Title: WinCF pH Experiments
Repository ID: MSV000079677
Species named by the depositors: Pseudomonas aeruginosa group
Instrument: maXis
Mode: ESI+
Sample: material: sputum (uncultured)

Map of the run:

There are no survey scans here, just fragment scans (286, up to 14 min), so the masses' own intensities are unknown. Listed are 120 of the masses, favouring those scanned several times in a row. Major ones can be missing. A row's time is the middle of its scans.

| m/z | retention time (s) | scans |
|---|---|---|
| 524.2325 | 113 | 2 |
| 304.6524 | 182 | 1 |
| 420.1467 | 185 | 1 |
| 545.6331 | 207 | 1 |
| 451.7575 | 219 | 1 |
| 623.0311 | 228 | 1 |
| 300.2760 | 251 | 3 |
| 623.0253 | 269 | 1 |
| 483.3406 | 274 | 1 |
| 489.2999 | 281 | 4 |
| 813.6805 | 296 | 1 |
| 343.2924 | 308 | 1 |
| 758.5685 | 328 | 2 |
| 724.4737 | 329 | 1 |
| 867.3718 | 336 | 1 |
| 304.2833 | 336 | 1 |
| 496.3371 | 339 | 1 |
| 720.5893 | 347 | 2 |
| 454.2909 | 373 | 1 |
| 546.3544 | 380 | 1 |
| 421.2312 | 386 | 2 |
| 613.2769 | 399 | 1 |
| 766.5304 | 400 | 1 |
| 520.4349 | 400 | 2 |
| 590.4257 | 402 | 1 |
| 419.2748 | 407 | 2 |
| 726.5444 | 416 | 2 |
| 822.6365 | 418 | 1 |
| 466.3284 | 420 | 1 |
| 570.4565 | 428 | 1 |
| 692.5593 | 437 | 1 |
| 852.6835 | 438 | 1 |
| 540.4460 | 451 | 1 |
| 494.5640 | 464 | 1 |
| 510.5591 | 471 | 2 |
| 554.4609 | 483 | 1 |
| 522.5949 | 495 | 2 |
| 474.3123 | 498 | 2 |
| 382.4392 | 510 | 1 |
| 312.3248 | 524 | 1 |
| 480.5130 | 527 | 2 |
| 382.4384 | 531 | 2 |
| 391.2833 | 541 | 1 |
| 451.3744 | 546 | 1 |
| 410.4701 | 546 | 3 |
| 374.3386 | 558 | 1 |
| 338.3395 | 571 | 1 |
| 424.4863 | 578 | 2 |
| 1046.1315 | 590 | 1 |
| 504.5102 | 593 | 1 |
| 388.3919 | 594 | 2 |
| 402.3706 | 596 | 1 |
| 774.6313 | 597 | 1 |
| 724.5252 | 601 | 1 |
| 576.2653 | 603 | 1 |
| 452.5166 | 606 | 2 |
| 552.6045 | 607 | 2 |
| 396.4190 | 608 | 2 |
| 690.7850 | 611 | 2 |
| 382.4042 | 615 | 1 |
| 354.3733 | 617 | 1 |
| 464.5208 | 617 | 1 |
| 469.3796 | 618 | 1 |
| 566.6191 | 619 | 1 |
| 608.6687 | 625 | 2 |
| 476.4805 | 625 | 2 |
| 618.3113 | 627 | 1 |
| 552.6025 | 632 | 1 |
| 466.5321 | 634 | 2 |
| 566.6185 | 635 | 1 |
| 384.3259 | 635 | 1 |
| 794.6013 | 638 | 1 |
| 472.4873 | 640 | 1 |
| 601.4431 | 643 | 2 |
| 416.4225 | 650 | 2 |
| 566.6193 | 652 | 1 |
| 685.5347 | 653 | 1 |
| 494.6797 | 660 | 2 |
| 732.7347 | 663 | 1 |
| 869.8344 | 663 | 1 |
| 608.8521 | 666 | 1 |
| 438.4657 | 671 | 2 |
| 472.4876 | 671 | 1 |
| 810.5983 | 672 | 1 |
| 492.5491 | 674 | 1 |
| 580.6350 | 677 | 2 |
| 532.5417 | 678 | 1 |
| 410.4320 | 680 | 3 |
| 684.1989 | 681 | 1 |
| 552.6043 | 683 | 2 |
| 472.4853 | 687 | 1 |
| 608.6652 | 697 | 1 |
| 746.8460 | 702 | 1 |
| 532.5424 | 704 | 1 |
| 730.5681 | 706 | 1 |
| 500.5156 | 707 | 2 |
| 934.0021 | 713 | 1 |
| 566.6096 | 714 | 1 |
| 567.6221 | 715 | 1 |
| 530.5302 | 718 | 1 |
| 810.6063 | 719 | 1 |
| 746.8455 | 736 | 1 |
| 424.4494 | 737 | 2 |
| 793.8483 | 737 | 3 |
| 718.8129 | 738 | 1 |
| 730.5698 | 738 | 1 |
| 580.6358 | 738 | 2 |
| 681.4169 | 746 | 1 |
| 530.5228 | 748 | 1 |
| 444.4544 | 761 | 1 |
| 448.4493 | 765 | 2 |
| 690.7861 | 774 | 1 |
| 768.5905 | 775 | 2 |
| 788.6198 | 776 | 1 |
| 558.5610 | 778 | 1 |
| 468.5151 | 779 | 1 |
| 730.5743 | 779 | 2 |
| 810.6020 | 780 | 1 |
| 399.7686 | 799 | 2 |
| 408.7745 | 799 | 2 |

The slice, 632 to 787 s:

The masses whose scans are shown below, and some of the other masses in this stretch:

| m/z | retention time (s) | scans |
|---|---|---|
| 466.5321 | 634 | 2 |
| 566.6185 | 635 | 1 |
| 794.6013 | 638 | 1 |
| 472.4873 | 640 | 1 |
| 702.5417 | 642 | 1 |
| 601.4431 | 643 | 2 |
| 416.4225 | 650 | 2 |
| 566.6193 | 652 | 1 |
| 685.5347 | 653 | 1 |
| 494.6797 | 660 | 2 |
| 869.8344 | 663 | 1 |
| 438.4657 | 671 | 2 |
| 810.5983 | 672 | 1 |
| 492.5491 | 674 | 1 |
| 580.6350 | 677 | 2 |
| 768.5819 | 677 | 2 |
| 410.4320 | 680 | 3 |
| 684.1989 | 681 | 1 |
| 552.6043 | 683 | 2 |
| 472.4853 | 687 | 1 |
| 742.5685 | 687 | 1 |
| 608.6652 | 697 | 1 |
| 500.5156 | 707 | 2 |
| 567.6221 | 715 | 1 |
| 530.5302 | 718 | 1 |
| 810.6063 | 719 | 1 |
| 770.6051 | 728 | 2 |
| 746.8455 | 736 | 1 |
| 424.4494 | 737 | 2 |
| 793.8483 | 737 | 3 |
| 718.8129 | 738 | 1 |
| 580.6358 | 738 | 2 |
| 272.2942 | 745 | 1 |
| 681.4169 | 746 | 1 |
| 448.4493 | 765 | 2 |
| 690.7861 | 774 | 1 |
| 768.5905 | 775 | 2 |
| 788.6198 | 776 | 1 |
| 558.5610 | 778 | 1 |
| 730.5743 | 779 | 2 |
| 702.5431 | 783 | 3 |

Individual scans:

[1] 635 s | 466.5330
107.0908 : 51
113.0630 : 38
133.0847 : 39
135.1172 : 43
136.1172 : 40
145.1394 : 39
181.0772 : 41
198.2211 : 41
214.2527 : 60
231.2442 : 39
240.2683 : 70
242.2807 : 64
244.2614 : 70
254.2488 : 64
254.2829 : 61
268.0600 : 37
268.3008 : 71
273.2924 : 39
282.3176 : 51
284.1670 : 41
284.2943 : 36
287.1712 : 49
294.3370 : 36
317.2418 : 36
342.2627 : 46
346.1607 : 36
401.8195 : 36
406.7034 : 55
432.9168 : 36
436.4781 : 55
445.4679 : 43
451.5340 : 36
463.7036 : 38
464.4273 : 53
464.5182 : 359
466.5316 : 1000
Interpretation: Small ions: 135.1172 C10H15+. Candidate ion formulas, none certain: C32H68N+ 0.31. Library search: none.

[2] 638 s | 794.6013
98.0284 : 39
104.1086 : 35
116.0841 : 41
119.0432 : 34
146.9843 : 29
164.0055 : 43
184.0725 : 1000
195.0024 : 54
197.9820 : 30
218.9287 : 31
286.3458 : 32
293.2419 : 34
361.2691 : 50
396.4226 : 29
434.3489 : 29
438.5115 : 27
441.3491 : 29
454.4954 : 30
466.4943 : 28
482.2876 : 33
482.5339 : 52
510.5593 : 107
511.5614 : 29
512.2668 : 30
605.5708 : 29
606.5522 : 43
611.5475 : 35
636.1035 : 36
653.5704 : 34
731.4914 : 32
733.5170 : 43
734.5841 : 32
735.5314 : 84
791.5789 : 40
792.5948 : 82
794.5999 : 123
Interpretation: Tentatively the lipid PC O-38:5 (C46H84NO7P, [M+H]+).
Assigned peaks: 510.5593: C34H72NO+; 735.5314: C43H76O7P+ (C3H9N lost)

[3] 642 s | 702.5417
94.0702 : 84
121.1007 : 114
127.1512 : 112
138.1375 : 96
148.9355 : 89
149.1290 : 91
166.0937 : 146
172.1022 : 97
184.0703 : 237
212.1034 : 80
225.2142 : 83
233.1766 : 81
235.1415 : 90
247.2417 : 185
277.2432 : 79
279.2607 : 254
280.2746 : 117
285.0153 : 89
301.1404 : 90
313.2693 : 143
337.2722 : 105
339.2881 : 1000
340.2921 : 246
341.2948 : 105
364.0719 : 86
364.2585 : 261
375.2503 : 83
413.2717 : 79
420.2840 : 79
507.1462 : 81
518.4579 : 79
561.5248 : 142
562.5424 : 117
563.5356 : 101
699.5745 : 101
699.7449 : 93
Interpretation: The ion is C39H77NO7P+. Likely class: Glycerophospholipids.
Assigned peaks: 121.1007: C9H13+; 212.1034: C7H19NO4P+; 247.2417: C18H31+; 301.1404: C11H26O7P+; 337.2722: C21H37O3+; 339.2881: C21H39O3+; 364.2585: C18H39NO4P+; 375.2503: C23H35O4+; 420.2840: C21H43NO5P+; 518.4579: C33H60NO3+; 561.5248: C37H69O3+; 563.5356: C37H71O3+

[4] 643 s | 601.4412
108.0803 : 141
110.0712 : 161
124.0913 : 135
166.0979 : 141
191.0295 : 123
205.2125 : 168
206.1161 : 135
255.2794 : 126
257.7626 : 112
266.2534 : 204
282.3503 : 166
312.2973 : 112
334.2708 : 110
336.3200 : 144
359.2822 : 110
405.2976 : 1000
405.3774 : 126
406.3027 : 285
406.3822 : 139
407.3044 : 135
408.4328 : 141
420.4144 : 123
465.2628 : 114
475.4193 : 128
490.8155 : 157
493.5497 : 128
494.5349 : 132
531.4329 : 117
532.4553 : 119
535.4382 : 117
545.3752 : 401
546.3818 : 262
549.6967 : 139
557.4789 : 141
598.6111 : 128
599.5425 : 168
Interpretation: Losses from the precursor: C4H8 to 545.3752. Small ions: 108.0803 C7H10N+. No formula scored well. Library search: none.

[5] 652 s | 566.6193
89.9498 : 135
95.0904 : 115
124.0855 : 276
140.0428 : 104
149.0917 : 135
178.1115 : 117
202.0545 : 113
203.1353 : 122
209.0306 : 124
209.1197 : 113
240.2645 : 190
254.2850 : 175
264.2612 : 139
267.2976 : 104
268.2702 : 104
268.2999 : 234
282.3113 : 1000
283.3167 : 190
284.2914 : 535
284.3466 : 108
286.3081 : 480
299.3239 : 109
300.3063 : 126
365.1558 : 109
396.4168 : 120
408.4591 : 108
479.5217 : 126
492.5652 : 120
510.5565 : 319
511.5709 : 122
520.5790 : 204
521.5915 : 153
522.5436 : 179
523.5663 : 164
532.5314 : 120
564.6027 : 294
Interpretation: Losses from the precursor: C2H6O to 520.5790, C4H8 to 510.5565. Small ions: 149.0917 C5H13N2O3+. No formula scored well. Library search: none.

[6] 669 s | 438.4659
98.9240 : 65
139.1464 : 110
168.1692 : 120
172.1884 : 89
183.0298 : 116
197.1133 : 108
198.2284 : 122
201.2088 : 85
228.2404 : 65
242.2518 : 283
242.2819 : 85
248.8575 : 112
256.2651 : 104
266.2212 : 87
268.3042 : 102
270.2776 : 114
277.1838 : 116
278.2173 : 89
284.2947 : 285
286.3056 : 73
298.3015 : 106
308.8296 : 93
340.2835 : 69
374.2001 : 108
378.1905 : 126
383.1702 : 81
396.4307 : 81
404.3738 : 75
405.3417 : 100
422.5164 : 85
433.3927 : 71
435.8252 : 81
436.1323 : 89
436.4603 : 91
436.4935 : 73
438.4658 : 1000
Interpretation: Tentative composition C29H60NO+.

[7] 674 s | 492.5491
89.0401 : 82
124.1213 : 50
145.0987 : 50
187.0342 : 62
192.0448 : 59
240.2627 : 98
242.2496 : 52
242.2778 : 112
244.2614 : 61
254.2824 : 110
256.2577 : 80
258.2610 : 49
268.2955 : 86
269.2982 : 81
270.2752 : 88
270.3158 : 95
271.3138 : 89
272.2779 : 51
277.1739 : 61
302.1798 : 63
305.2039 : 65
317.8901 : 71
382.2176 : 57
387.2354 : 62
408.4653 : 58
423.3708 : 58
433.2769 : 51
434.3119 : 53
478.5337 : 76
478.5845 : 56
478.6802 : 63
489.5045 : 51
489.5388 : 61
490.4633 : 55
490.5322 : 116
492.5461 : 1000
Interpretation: Tentative composition C34H70N+.

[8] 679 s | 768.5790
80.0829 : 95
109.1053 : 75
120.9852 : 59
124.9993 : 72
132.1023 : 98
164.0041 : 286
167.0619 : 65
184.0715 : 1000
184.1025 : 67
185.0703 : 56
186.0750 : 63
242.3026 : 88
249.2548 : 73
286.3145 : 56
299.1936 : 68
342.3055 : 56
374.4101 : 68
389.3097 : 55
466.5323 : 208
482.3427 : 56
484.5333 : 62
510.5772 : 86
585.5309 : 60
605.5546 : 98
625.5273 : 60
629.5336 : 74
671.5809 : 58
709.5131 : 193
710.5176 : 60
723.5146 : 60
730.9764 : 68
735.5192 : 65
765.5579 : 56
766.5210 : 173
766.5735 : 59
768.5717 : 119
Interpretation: Small ions: 132.1023 C6H14NO2+. No formula scored well. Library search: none.

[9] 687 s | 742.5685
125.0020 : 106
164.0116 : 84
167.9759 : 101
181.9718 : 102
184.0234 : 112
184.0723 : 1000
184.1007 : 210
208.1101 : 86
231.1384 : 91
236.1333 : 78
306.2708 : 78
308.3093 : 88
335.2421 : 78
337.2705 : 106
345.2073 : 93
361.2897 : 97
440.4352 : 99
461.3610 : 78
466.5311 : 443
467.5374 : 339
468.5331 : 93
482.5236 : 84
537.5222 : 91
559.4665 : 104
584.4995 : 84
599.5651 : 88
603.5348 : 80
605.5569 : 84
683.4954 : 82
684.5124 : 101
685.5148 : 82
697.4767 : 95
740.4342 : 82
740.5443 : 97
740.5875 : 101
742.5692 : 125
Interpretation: Tentative composition C40H82NNaO7P+. This ion alone may not settle the call.
Assigned peaks: 231.1384: C15H19O2+; 337.2705: C19H38NaO3+; 361.2897: C27H37+; 466.5311: C32H68N+; 537.5222: C35H69O3+; 683.4954: C37H73NaO7P+ (C3H9N lost); 685.5148: C37H75NaO7P+ (C3H7N lost); 742.5692: precursor

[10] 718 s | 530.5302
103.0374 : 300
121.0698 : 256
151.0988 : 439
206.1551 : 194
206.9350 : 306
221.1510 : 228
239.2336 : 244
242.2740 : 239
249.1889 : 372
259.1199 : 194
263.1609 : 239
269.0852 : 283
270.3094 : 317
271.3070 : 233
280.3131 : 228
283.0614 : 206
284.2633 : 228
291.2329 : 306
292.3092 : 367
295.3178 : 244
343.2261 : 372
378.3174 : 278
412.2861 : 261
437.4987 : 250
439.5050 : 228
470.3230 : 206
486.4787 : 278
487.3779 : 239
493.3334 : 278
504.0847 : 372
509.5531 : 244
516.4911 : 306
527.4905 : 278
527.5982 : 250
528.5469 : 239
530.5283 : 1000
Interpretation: Tentative composition C36H68NO+. Some main peaks are unassigned, so the spectrum may be mixed.

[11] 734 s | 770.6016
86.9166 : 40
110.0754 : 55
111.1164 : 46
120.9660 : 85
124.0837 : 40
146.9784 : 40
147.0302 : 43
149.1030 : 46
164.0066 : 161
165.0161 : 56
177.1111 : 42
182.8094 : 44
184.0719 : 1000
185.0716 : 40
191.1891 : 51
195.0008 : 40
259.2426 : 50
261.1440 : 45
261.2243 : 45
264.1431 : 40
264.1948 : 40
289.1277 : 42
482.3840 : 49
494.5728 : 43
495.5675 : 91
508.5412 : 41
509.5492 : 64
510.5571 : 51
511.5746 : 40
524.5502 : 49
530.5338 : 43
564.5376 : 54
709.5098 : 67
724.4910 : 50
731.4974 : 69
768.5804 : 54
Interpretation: Tentatively the lipid PC O-36:3 (C44H84NO7P, [M+H]+).
Assigned peaks: 111.1164: C8H15+; 259.2426: C19H31+; 264.1948: C16H26NO2+; 508.5412: C34H70NO+; 510.5571: C34H72NO+

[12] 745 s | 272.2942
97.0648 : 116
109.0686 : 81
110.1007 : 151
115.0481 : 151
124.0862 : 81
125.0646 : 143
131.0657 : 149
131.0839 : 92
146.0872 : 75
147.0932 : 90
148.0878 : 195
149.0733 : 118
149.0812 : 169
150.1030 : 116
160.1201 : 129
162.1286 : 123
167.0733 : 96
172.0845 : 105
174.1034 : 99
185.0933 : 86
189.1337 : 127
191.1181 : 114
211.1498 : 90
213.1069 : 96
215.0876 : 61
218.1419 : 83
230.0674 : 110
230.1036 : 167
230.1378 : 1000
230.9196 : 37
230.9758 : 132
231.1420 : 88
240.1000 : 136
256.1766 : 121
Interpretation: No formula scored well. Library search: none.

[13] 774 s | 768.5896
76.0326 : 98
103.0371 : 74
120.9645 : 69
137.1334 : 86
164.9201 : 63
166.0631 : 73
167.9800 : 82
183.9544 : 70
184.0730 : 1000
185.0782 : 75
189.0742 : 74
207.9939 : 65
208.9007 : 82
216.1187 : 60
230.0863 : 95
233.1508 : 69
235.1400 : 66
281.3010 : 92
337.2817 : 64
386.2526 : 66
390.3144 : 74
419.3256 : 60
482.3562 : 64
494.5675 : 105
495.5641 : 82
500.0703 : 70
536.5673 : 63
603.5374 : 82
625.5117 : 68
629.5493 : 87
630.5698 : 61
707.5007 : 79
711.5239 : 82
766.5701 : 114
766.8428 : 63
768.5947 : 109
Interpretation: [M+H]+ of PC O-36:4, C44H82NO7P (rule-based lipid annotation).
Assigned peaks: 137.1334: C10H17+; 166.0631: C5H13NO3P+; 419.3256: C23H48O4P+; 494.5675: C34H72N+; 629.5493: C41H73O4+; 768.5947: precursor

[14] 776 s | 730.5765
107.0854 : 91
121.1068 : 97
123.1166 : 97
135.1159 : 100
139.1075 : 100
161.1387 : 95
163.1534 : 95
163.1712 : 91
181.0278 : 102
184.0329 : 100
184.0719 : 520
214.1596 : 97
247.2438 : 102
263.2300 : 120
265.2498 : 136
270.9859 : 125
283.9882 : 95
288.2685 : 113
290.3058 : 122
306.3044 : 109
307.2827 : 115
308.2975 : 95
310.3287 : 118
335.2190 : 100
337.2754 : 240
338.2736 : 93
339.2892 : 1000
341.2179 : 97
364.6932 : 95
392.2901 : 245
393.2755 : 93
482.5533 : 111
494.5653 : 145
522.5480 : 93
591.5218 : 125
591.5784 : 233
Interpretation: Tentative composition C41H81NO7P+. Likely class: Glycerophospholipids.
Assigned peaks: 107.0854: C8H11+; 123.1166: C9H15+; 135.1159: C10H15+; 214.1596: C15H20N+; 288.2685: C20H34N+; 335.2190: C20H31O4+; 339.2892: C21H39O3+; 392.2901: C20H43NO4P+; 393.2755: C20H42O5P+; 494.5653: C34H72N+

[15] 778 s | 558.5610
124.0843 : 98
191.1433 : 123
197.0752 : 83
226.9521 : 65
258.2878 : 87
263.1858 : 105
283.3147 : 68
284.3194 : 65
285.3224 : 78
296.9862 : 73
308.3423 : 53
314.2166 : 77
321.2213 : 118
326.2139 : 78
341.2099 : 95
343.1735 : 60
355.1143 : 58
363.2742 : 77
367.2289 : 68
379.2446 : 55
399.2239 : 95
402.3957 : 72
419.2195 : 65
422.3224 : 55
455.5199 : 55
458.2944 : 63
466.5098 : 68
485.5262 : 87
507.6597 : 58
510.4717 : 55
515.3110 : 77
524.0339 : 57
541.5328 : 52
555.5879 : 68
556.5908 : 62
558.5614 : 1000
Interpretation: Tentative composition C38H72NO+.

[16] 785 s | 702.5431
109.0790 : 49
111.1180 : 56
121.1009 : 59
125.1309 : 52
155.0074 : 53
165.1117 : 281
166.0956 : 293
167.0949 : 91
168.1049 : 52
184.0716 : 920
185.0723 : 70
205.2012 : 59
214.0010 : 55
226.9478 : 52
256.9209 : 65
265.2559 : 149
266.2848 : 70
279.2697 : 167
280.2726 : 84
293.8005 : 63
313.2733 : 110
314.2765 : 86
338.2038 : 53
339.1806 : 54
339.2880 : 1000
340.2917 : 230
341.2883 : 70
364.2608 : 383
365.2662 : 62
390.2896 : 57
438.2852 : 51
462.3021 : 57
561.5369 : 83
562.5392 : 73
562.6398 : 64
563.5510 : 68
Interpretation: The ion is C39H77NO7P+. Likely class: Glycerophospholipids.
Assigned peaks: 121.1009: C9H13+; 165.1117: C7H17O4+; 266.2848: C18H36N+; 279.2697: C19H35O+; 313.2733: C19H37O3+; 339.2880: C21H39O3+; 561.5369: C34H74O3P+

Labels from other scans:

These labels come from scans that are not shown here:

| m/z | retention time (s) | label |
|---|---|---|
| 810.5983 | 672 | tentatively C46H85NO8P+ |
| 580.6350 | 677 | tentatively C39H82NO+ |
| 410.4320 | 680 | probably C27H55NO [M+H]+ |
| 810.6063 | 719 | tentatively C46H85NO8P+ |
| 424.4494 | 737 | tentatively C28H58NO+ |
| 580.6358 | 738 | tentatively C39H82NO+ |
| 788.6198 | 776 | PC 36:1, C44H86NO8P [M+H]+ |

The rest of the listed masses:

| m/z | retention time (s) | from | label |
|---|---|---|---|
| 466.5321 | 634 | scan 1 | unassigned |
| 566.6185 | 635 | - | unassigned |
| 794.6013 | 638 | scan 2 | tentatively PC O-38:5, C46H84NO7P [M+H]+ |
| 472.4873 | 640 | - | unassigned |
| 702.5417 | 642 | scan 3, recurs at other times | C39H77NO7P+ (perhaps background, or a peak's tail) |
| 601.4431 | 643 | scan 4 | unassigned |
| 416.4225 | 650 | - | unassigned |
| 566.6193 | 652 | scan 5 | unassigned |
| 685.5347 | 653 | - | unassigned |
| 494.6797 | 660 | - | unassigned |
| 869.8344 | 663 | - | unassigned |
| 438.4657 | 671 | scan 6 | tentatively C29H60NO+ |
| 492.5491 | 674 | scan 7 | tentatively C34H70N+ |
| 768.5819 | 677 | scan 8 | unassigned |
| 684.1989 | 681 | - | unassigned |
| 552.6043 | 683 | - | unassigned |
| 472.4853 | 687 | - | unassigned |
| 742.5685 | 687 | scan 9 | tentatively C40H82NNaO7P+ |
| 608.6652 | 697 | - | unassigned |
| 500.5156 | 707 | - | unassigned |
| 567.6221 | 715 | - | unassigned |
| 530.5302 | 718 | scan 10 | tentatively C36H68NO+ (the spectrum may be mixed) |
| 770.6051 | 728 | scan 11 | tentatively PC O-36:3, C44H84NO7P [M+H]+ |
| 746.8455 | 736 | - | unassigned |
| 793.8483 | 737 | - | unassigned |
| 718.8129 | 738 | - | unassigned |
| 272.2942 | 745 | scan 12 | unassigned |
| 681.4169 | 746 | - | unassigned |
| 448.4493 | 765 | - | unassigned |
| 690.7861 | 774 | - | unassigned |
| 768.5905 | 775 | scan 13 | PC O-36:4, C44H82NO7P [M+H]+ |
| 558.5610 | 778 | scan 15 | tentatively C38H72NO+ |
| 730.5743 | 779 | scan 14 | tentatively C41H81NO7P+ |
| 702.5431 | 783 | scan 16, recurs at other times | C39H77NO7P+ (perhaps background, or a peak's tail) |